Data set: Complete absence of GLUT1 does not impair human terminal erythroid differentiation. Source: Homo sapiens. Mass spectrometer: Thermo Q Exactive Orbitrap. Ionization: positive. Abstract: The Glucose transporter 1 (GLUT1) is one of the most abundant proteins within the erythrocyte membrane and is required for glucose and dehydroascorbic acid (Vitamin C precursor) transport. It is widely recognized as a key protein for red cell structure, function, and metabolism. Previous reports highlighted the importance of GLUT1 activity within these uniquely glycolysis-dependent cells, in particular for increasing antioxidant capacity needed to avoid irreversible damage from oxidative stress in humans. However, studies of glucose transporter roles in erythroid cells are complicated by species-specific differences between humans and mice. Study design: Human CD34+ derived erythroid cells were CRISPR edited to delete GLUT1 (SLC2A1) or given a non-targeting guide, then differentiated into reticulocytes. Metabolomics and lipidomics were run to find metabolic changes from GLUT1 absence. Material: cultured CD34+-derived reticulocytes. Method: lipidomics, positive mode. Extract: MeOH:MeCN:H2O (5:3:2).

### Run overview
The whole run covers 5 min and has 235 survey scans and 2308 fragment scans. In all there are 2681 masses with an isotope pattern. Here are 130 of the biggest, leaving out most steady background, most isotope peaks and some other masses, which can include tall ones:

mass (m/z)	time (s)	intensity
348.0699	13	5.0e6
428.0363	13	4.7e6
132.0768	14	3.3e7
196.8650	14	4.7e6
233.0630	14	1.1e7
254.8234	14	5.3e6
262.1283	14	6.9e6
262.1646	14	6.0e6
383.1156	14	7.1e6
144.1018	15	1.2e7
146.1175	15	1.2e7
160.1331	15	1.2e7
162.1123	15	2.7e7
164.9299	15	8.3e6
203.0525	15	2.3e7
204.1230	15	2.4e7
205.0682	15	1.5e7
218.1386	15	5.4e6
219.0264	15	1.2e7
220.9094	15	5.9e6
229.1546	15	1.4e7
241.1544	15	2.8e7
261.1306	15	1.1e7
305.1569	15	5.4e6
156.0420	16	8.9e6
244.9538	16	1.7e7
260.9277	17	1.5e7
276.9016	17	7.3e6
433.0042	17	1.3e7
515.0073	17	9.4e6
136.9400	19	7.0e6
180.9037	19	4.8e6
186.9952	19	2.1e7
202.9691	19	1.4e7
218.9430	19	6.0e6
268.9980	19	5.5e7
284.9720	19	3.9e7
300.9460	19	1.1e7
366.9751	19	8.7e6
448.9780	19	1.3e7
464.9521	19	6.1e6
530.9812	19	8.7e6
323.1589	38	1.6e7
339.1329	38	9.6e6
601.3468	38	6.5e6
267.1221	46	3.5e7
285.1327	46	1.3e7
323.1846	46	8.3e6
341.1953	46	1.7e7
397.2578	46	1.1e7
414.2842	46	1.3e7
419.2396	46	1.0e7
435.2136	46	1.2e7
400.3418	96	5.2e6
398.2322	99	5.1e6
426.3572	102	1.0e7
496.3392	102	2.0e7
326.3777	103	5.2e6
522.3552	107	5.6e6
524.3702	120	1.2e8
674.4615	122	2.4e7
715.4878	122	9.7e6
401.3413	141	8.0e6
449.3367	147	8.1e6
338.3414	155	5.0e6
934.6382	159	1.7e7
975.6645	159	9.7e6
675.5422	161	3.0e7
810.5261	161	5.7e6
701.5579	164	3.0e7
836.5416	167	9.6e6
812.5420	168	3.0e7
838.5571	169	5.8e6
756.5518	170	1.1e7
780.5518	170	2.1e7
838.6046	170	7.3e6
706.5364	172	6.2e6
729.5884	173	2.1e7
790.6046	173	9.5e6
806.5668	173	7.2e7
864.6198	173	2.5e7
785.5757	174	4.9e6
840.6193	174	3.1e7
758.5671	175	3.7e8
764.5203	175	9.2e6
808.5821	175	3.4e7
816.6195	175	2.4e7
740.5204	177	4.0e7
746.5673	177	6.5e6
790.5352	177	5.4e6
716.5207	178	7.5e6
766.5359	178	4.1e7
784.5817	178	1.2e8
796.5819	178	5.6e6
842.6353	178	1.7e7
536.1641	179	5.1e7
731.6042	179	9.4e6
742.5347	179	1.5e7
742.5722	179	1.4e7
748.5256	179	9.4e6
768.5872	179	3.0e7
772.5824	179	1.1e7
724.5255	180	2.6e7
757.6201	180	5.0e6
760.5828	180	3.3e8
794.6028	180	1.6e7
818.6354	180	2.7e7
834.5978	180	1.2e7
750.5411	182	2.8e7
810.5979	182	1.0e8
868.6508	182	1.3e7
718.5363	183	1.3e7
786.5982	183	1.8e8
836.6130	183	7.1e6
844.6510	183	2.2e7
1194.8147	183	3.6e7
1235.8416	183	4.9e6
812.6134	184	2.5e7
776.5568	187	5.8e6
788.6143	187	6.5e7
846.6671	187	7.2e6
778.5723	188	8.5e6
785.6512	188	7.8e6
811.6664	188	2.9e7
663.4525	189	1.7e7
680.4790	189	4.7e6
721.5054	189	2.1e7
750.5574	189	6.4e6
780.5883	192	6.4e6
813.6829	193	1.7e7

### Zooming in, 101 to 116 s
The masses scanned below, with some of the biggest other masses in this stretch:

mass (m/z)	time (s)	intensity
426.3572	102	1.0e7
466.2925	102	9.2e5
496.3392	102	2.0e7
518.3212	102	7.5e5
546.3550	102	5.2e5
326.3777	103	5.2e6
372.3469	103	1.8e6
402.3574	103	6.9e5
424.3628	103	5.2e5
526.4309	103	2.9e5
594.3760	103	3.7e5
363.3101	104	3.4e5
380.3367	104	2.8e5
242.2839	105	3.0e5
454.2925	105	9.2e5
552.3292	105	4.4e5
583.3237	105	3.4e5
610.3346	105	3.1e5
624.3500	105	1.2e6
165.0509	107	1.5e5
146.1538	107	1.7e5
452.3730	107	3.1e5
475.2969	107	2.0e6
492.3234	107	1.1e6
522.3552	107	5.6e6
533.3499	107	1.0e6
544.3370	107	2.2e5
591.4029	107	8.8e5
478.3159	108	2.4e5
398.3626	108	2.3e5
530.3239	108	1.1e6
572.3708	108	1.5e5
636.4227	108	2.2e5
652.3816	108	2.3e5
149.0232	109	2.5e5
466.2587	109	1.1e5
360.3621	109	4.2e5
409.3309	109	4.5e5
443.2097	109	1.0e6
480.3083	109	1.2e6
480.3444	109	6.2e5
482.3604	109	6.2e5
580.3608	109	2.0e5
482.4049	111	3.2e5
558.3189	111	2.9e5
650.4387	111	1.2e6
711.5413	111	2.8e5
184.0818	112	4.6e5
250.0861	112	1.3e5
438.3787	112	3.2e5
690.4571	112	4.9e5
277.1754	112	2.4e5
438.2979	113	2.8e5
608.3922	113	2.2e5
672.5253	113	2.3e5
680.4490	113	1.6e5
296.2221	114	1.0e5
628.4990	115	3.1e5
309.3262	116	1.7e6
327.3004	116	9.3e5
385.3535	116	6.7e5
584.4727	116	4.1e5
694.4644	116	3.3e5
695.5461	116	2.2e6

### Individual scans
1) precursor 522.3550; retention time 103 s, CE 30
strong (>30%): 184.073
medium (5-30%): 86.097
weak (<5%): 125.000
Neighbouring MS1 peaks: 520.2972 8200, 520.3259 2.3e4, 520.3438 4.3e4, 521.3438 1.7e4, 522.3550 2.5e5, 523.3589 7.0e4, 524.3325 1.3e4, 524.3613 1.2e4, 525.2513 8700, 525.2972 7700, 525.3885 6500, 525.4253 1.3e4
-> The ion is C26H53NO7P+. Likely class: Glycerophospholipids.
Peaks: 86.097 = C5H12N+; 184.073 = C5H15NO4P+

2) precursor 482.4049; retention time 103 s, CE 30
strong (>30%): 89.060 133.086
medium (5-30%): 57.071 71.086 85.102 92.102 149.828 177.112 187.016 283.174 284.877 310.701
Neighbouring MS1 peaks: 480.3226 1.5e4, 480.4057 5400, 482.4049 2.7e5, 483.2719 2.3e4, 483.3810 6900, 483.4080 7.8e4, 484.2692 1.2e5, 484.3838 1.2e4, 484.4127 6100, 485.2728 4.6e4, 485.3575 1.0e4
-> C25H56NO7+; most likely C25H52O7 as [M+NH4]+. No structure assigned. Likely class: Organooxygen compounds.
Peaks: 57.071 = C4H9+; 71.086 = C5H11+; 85.102 = C6H13+

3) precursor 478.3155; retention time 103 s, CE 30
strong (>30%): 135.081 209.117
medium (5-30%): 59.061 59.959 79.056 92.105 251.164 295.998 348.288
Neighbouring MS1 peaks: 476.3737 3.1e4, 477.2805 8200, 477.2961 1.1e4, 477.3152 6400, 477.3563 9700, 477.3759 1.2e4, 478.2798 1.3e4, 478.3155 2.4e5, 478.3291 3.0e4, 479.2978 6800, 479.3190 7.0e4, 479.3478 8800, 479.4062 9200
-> Tentatively CC(C)OCC(O)COc1ccc(C(C)(C)c2ccc(OCC(O)COC(C)C)cc2)cc1 (C27H40O6, [M+NH4]+). Likely class: Benzene and substituted derivatives.
Chance of each structure for C27H40O6 [M+NH4]+: CC(C)OCC(O)COc1ccc(C(C)(C)c2ccc(OCC(O)COC(C)C)cc2)cc1, p=59%; something else, p=41%
Peaks: 135.081 = C9H11O+; 209.117 = C12H17O3+

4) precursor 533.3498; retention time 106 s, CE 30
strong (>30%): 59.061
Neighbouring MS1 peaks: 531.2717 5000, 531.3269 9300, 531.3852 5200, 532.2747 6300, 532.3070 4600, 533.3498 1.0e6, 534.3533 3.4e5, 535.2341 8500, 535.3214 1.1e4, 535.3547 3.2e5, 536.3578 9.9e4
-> The ion is C30H50N2O4P+. Another ion of the same compound would help confirm this.
Peaks: 59.061 = C2H7N2+

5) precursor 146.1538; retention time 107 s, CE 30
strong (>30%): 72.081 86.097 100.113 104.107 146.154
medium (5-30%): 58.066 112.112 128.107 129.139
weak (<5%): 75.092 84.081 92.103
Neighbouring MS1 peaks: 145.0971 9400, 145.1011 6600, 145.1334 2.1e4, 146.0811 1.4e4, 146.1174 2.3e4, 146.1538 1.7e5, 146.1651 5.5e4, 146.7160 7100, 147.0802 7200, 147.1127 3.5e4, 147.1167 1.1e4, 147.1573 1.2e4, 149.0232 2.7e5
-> C8H20NO+; most likely C8H19NO as [M+H]+. No structure assigned. Likely class: Organonitrogen compounds.
Peaks: 58.066 = C3H8N+; 72.081 = C4H10N+; 84.081 = C5H10N+; 86.097 = C5H12N+; 100.113 = C6H14N+; 104.107 = C5H14NO+; 112.112 = C7H14N+; 146.154 = precursor

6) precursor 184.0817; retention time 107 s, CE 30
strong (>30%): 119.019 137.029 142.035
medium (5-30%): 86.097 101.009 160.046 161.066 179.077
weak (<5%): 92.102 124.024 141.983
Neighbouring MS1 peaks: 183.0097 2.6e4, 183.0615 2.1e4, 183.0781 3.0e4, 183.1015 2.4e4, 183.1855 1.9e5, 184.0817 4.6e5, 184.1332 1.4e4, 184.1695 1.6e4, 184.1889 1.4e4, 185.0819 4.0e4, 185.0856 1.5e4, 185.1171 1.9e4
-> Likely magnesium adduct ion: MgC7H14NO3+.

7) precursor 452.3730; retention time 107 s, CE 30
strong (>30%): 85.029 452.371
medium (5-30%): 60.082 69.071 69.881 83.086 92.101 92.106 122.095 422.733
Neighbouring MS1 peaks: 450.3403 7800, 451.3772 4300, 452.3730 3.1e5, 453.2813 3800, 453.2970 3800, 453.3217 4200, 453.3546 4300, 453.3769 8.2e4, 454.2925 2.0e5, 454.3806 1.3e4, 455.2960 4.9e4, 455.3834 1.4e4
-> Tentative formulas, best first: C27H50NO4+, score 0.84. If C27H50NO4+: assigned ions: 85.029 C4H5O2+, 83.086 C6H11+, 69.071 C5H9+, 60.082 C3H10N+. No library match.

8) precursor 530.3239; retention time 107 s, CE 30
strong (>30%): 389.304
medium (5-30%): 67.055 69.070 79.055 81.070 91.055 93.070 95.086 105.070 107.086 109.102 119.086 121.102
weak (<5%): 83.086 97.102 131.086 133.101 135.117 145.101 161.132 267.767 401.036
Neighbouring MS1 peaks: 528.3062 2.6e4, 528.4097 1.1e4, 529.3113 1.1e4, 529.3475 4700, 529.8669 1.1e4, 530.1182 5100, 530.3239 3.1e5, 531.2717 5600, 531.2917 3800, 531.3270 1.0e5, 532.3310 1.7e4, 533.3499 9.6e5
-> lysophosphatidylethanolamine; LPE 22:4; C27H48NO7P; [M+H]+.
Peaks: 67.055 = C5H7+; 69.070 = C5H9+; 79.055 = C6H7+; 81.070 = C6H9+; 91.055 = C7H7+; 93.070 = C7H9+; 95.086 = C7H11+; 97.102 = C7H13+; 105.070 = C8H9+; 107.086 = C8H11+; 109.102 = C8H13+; 119.086 = C9H11+; 121.102 = C9H13+; 133.101 = C10H13+; 135.117 = C10H15+; 145.101 = C11H13+

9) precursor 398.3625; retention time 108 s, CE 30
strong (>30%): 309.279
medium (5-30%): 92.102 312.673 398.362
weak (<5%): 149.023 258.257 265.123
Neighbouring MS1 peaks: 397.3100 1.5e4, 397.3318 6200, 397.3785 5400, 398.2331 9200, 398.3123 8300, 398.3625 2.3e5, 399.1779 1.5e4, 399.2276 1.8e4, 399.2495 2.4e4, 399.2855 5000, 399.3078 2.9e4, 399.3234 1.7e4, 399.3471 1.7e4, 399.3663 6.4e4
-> Tentative composition C24H48NO3+.
Peaks: 309.279 = C20H37O2+; 398.362 = precursor

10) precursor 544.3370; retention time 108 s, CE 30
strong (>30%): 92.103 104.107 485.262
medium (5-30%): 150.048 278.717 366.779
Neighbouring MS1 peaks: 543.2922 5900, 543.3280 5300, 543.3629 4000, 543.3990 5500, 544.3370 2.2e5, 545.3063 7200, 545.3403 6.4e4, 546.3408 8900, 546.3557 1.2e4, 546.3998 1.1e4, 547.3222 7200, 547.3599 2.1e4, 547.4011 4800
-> Probably LPC 18:1, C26H52NO7P, as [M+Na]+.

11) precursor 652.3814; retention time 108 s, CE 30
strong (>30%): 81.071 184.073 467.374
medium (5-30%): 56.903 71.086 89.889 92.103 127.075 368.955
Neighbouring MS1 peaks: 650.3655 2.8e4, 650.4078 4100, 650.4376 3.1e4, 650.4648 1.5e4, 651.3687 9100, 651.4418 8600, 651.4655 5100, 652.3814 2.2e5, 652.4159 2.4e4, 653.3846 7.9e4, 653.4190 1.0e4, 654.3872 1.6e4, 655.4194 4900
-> A weak lead: PS 25:1;O, C31H58NO11P, [M+H]+.
Peaks: 71.086 = C5H11+; 81.071 = C6H9+; 127.075 = C7H11O2+; 184.073 = C5H15NO4P+; 467.374 = C28H51O5+

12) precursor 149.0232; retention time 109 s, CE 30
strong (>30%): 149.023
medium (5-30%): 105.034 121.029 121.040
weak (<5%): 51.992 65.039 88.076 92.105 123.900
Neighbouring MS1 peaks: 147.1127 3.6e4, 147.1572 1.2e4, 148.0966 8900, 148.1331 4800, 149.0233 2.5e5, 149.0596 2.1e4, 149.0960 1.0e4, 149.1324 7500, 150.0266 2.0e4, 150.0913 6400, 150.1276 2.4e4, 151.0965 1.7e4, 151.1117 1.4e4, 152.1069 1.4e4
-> The ion is C8H5O3+.
Peaks: 65.039 = C5H5+; 105.034 = C7H5O+; 121.029 = C7H5O2+; 149.023 = precursor

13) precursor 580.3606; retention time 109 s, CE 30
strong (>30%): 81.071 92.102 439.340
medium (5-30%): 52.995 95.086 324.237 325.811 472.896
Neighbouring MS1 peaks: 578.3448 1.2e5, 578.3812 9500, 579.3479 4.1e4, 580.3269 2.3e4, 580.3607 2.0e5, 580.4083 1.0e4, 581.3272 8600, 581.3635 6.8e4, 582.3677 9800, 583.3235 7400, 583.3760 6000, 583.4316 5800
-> Tentative composition C28H55NO9P+. A better scan would help confirm this.

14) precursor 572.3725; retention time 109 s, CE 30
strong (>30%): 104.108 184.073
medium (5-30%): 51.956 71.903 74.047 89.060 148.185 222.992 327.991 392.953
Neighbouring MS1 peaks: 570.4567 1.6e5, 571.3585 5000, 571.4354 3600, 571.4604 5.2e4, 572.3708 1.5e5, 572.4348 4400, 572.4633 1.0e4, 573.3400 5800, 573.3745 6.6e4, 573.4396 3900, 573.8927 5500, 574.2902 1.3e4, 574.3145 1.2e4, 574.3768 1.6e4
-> [M+H]+ of LPC 22:4, C30H54NO7P (rule-based lipid annotation).
Peaks: 104.108 = C5H14NO+; 184.073 = C5H15NO4P+

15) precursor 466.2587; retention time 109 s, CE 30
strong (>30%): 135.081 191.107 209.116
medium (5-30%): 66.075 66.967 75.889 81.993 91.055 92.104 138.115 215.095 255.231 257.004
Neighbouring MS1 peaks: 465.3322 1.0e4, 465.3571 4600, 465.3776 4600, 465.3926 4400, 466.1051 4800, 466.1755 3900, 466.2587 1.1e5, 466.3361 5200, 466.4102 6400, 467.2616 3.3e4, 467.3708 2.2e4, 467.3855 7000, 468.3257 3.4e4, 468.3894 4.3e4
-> The ion is C28H36NO5+. Another ion of the same compound would help confirm this.
Peaks: 81.993 = C3NO2+; 91.055 = C7H7+; 135.081 = C9H11O+; 191.107 = C12H15O2+; 215.095 = C13H13NO2+•

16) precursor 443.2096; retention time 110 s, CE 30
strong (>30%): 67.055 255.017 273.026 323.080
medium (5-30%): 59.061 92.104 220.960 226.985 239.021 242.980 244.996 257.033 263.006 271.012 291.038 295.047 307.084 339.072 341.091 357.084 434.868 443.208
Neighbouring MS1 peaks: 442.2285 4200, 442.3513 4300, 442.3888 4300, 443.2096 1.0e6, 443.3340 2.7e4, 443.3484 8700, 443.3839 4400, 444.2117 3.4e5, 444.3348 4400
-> Formula: undetermined. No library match.

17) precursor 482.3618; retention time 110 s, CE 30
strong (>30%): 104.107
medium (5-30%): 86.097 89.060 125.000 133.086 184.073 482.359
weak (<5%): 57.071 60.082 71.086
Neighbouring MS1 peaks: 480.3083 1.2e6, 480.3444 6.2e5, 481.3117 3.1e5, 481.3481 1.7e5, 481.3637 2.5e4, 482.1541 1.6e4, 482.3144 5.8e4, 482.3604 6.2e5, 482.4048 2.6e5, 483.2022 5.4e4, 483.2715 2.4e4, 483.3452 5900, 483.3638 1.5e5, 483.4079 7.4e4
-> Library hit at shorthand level: LPC O-16:0 | C24H52NO6P | [M+H]+. Branching and the place of the chain on the backbone are not determined.
Peaks: 57.071 = C4H9+; 60.082 = C3H10N+; 71.086 = C5H11+; 86.097 = C5H12N+; 104.107 = C5H14NO+; 125.000 = C2H6O4P+; 184.073 = C5H15NO4P+; 482.359 = precursor

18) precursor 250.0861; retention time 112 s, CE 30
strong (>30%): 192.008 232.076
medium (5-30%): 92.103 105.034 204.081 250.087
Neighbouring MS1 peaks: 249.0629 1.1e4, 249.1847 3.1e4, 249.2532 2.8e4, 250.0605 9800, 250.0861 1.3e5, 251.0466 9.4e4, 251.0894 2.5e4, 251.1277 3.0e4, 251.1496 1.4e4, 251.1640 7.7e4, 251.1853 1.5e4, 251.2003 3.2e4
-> Tentatively 2-Cyano-3,3-diphenylacrylic acid, N#CC(C(=O)O)=C(c1ccccc1)c1ccccc1 (C16H11NO2, [M+H]+).
Chance of each structure for C16H11NO2 [M+H]+: 2-Cyano-3,3-diphenylacrylic acid, N#CC(C(=O)O)=C(c1ccccc1)c1ccccc1, p=54%; something else, p=46%
Peaks: 105.034 = C7H5O+; 204.081 = C15H10N+; 232.076 = C16H10NO+; 250.087 = precursor

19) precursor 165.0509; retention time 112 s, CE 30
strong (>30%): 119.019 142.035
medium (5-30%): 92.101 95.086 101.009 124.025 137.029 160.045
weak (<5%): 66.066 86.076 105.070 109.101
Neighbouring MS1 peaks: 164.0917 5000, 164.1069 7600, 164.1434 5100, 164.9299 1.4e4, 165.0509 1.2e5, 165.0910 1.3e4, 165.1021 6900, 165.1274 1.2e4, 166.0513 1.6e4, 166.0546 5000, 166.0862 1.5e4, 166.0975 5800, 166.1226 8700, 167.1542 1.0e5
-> Likely magnesium adduct ion: MgC6H9N2O2+.

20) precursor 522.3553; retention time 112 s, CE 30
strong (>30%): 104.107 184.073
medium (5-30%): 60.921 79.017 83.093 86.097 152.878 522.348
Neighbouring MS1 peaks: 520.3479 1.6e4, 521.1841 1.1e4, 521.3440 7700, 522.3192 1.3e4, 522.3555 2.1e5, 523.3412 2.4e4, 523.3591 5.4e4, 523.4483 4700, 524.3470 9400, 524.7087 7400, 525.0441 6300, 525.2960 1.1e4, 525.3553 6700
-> Appears at about the same time as scan 10, and together they fit one molecule, C26H52NO7P, as [M+Na]+ there and [M+H]+ here. LPC 18:1, C26H52NO7P, [M+H]+; lysophosphatidylcholine by its class-specific fragments. Double-bond position and branching are not determined.
Peaks: 79.017 = C5H3O+; 86.097 = C5H12N+; 104.107 = C5H14NO+; 184.073 = C5H15NO4P+

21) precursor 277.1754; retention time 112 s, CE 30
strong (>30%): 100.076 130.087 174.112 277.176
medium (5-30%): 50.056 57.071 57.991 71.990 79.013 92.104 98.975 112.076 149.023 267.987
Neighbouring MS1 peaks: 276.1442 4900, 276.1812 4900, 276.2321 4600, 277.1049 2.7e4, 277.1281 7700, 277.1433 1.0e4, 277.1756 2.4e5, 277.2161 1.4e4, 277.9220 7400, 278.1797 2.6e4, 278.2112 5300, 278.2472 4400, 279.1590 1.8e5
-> Tentative composition C12H25N2O5+.
Peaks: 57.071 = C4H9+; 100.076 = C5H10NO+; 112.076 = C6H10NO+; 130.087 = C6H12NO2+; 149.023 = C8H5O3+; 174.112 = C8H16NO3+; 277.176 = precursor

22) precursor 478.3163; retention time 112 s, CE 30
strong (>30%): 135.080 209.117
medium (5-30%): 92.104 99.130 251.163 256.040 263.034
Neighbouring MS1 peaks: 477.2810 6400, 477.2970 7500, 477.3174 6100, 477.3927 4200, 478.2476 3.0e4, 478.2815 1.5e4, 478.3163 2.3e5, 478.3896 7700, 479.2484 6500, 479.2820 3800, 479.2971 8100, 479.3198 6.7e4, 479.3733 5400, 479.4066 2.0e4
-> Tentatively CC(C)OCC(O)COc1ccc(C(C)(C)c2ccc(OCC(O)COC(C)C)cc2)cc1 (C27H40O6, [M+NH4]+). Likely class: Benzene and substituted derivatives.
Chance of each structure for C27H40O6 [M+NH4]+: CC(C)OCC(O)COc1ccc(C(C)(C)c2ccc(OCC(O)COC(C)C)cc2)cc1, p=60%; something else, p=40%
Peaks: 135.080 = C9H11O+; 209.117 = C12H17O3+

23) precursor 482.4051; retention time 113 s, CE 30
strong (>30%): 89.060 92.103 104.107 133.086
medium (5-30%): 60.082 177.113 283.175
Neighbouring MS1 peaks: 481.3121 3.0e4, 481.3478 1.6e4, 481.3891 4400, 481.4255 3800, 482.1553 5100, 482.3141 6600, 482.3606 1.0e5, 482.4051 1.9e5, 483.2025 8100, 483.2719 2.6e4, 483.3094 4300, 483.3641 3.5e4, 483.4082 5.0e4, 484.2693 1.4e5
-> Tentative composition C25H56NO7+.

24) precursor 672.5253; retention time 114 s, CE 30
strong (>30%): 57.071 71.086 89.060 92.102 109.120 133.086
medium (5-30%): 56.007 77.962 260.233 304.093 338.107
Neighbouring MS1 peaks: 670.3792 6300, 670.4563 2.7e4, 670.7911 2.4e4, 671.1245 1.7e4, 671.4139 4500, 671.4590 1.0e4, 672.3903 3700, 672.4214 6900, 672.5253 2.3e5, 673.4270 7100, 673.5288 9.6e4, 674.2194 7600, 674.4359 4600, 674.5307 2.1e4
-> C34H74NO11+; most likely C34H70O11 as [M+NH4]+. No structure assigned.

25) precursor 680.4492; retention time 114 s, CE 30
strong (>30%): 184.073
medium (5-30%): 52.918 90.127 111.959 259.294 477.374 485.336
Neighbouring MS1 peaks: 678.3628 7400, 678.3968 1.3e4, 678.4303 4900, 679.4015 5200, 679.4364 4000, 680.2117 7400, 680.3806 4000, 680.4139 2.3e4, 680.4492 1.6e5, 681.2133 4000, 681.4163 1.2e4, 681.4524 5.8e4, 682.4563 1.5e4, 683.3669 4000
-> Probably PC 26:1;O2, C34H67NO10P, as [M]+.
Peaks: 184.073 = C5H15NO4P+; 485.336 = C26H47NO7+•

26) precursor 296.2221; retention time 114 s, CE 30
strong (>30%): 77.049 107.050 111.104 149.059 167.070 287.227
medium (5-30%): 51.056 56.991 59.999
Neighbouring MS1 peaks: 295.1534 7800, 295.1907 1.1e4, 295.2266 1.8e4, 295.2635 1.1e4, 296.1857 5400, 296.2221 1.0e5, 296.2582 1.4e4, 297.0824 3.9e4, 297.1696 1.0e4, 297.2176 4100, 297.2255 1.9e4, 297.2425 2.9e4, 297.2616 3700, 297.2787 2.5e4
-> Tentative composition C17H30NO3+.
Peaks: 107.050 = C7H7O+; 149.059 = C9H9O2+; 167.070 = C9H11O3+

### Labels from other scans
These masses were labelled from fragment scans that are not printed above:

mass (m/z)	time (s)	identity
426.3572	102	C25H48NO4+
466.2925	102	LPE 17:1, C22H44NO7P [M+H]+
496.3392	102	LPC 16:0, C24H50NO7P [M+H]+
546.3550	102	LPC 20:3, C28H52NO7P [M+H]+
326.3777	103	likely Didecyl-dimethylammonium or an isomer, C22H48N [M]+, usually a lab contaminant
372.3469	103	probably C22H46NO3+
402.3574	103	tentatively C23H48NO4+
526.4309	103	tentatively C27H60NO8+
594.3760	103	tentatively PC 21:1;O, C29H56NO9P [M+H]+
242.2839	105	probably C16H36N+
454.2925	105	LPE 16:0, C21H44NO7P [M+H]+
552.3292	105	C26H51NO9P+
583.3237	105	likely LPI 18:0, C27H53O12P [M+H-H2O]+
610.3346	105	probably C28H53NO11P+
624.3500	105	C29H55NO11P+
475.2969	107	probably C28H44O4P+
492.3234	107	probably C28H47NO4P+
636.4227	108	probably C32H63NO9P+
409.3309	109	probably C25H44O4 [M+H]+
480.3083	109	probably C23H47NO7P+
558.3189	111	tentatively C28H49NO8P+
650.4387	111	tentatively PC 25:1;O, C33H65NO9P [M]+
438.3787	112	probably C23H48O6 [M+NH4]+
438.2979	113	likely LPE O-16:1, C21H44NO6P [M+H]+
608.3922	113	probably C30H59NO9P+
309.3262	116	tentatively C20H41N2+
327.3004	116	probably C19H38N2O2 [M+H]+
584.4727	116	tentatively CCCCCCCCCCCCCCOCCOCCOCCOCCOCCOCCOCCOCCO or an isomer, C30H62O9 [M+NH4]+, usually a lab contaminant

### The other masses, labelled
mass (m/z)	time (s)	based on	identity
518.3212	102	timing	probably [M+Na]+ of the molecule that gives 496.3392 (LPC 16:0)
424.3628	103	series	probably an ethoxylated polymer, in a series 44.026 Da apart in neutral mass
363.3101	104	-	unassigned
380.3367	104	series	probably an ethoxylated polymer, in a series 44.026 Da apart in neutral mass
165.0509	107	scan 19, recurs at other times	probably a magnesium adduct ion (perhaps background, or a peak's tail)
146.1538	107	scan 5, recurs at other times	probably C8H19NO [M+H]+ (perhaps background, or a peak's tail)
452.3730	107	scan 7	unassigned
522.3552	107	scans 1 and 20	LPC 18:1, C26H52NO7P [M+H]+
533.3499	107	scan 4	probably C30H50N2O4P+
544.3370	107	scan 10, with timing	probably [M+Na]+ of the molecule that gives 522.3552 (LPC 18:1)
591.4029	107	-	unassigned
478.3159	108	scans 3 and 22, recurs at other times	tentatively CC(C)OCC(O)COc1ccc(C(C)(C)c2ccc(OCC(O)COC(C)C)cc2)cc1, C27H40O6 [M+NH4]+, usually a lab contaminant (perhaps background, or a peak's tail)
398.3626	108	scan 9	tentatively C24H48NO3+
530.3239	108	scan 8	LPE 22:4, C27H48NO7P [M+H]+
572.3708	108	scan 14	LPC 22:4, C30H54NO7P [M+H]+
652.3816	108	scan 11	tentatively PS 25:1;O, C31H58NO11P [M+H]+
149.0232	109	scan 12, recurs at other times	C8H5O3+ (perhaps background, or a peak's tail)
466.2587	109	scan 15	probably C28H36NO5+
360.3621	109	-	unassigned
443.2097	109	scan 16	unassigned
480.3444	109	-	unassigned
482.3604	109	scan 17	putatively LPC O-16:0, C24H52NO6P [M+H]+
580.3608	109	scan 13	tentatively C28H55NO9P+
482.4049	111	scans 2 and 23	probably C25H52O7 [M+NH4]+
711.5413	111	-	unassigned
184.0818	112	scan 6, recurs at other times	probably a magnesium adduct ion (perhaps background, or a peak's tail)
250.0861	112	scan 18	tentatively 2-Cyano-3,3-diphenylacrylic acid, C16H11NO2 [M+H]+
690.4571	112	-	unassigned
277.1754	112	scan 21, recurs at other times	tentatively C12H25N2O5+ (perhaps background, or a peak's tail)
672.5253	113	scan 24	probably C34H70O11 [M+NH4]+, in a PEG-type series, so probably a contaminant
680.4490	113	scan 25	likely PC 26:1;O2, C34H67NO10P [M]+
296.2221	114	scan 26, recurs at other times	tentatively C17H30NO3+ (perhaps background, or a peak's tail)
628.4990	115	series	probably an ethoxylated polymer, in a series 44.026 Da apart in neutral mass
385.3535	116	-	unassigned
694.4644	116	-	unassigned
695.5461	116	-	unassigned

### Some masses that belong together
- At 102 s, 2 masses probably come from one molecule, LPC 16:0 (C24H50NO7P): 496.3392 [M+H]+ and 518.3212 [M+Na]+.
- At 107 s, 2 masses probably come from one molecule, LPC 18:1 (C26H52NO7P): 522.3552 [M+H]+ and 544.3370 [M+Na]+.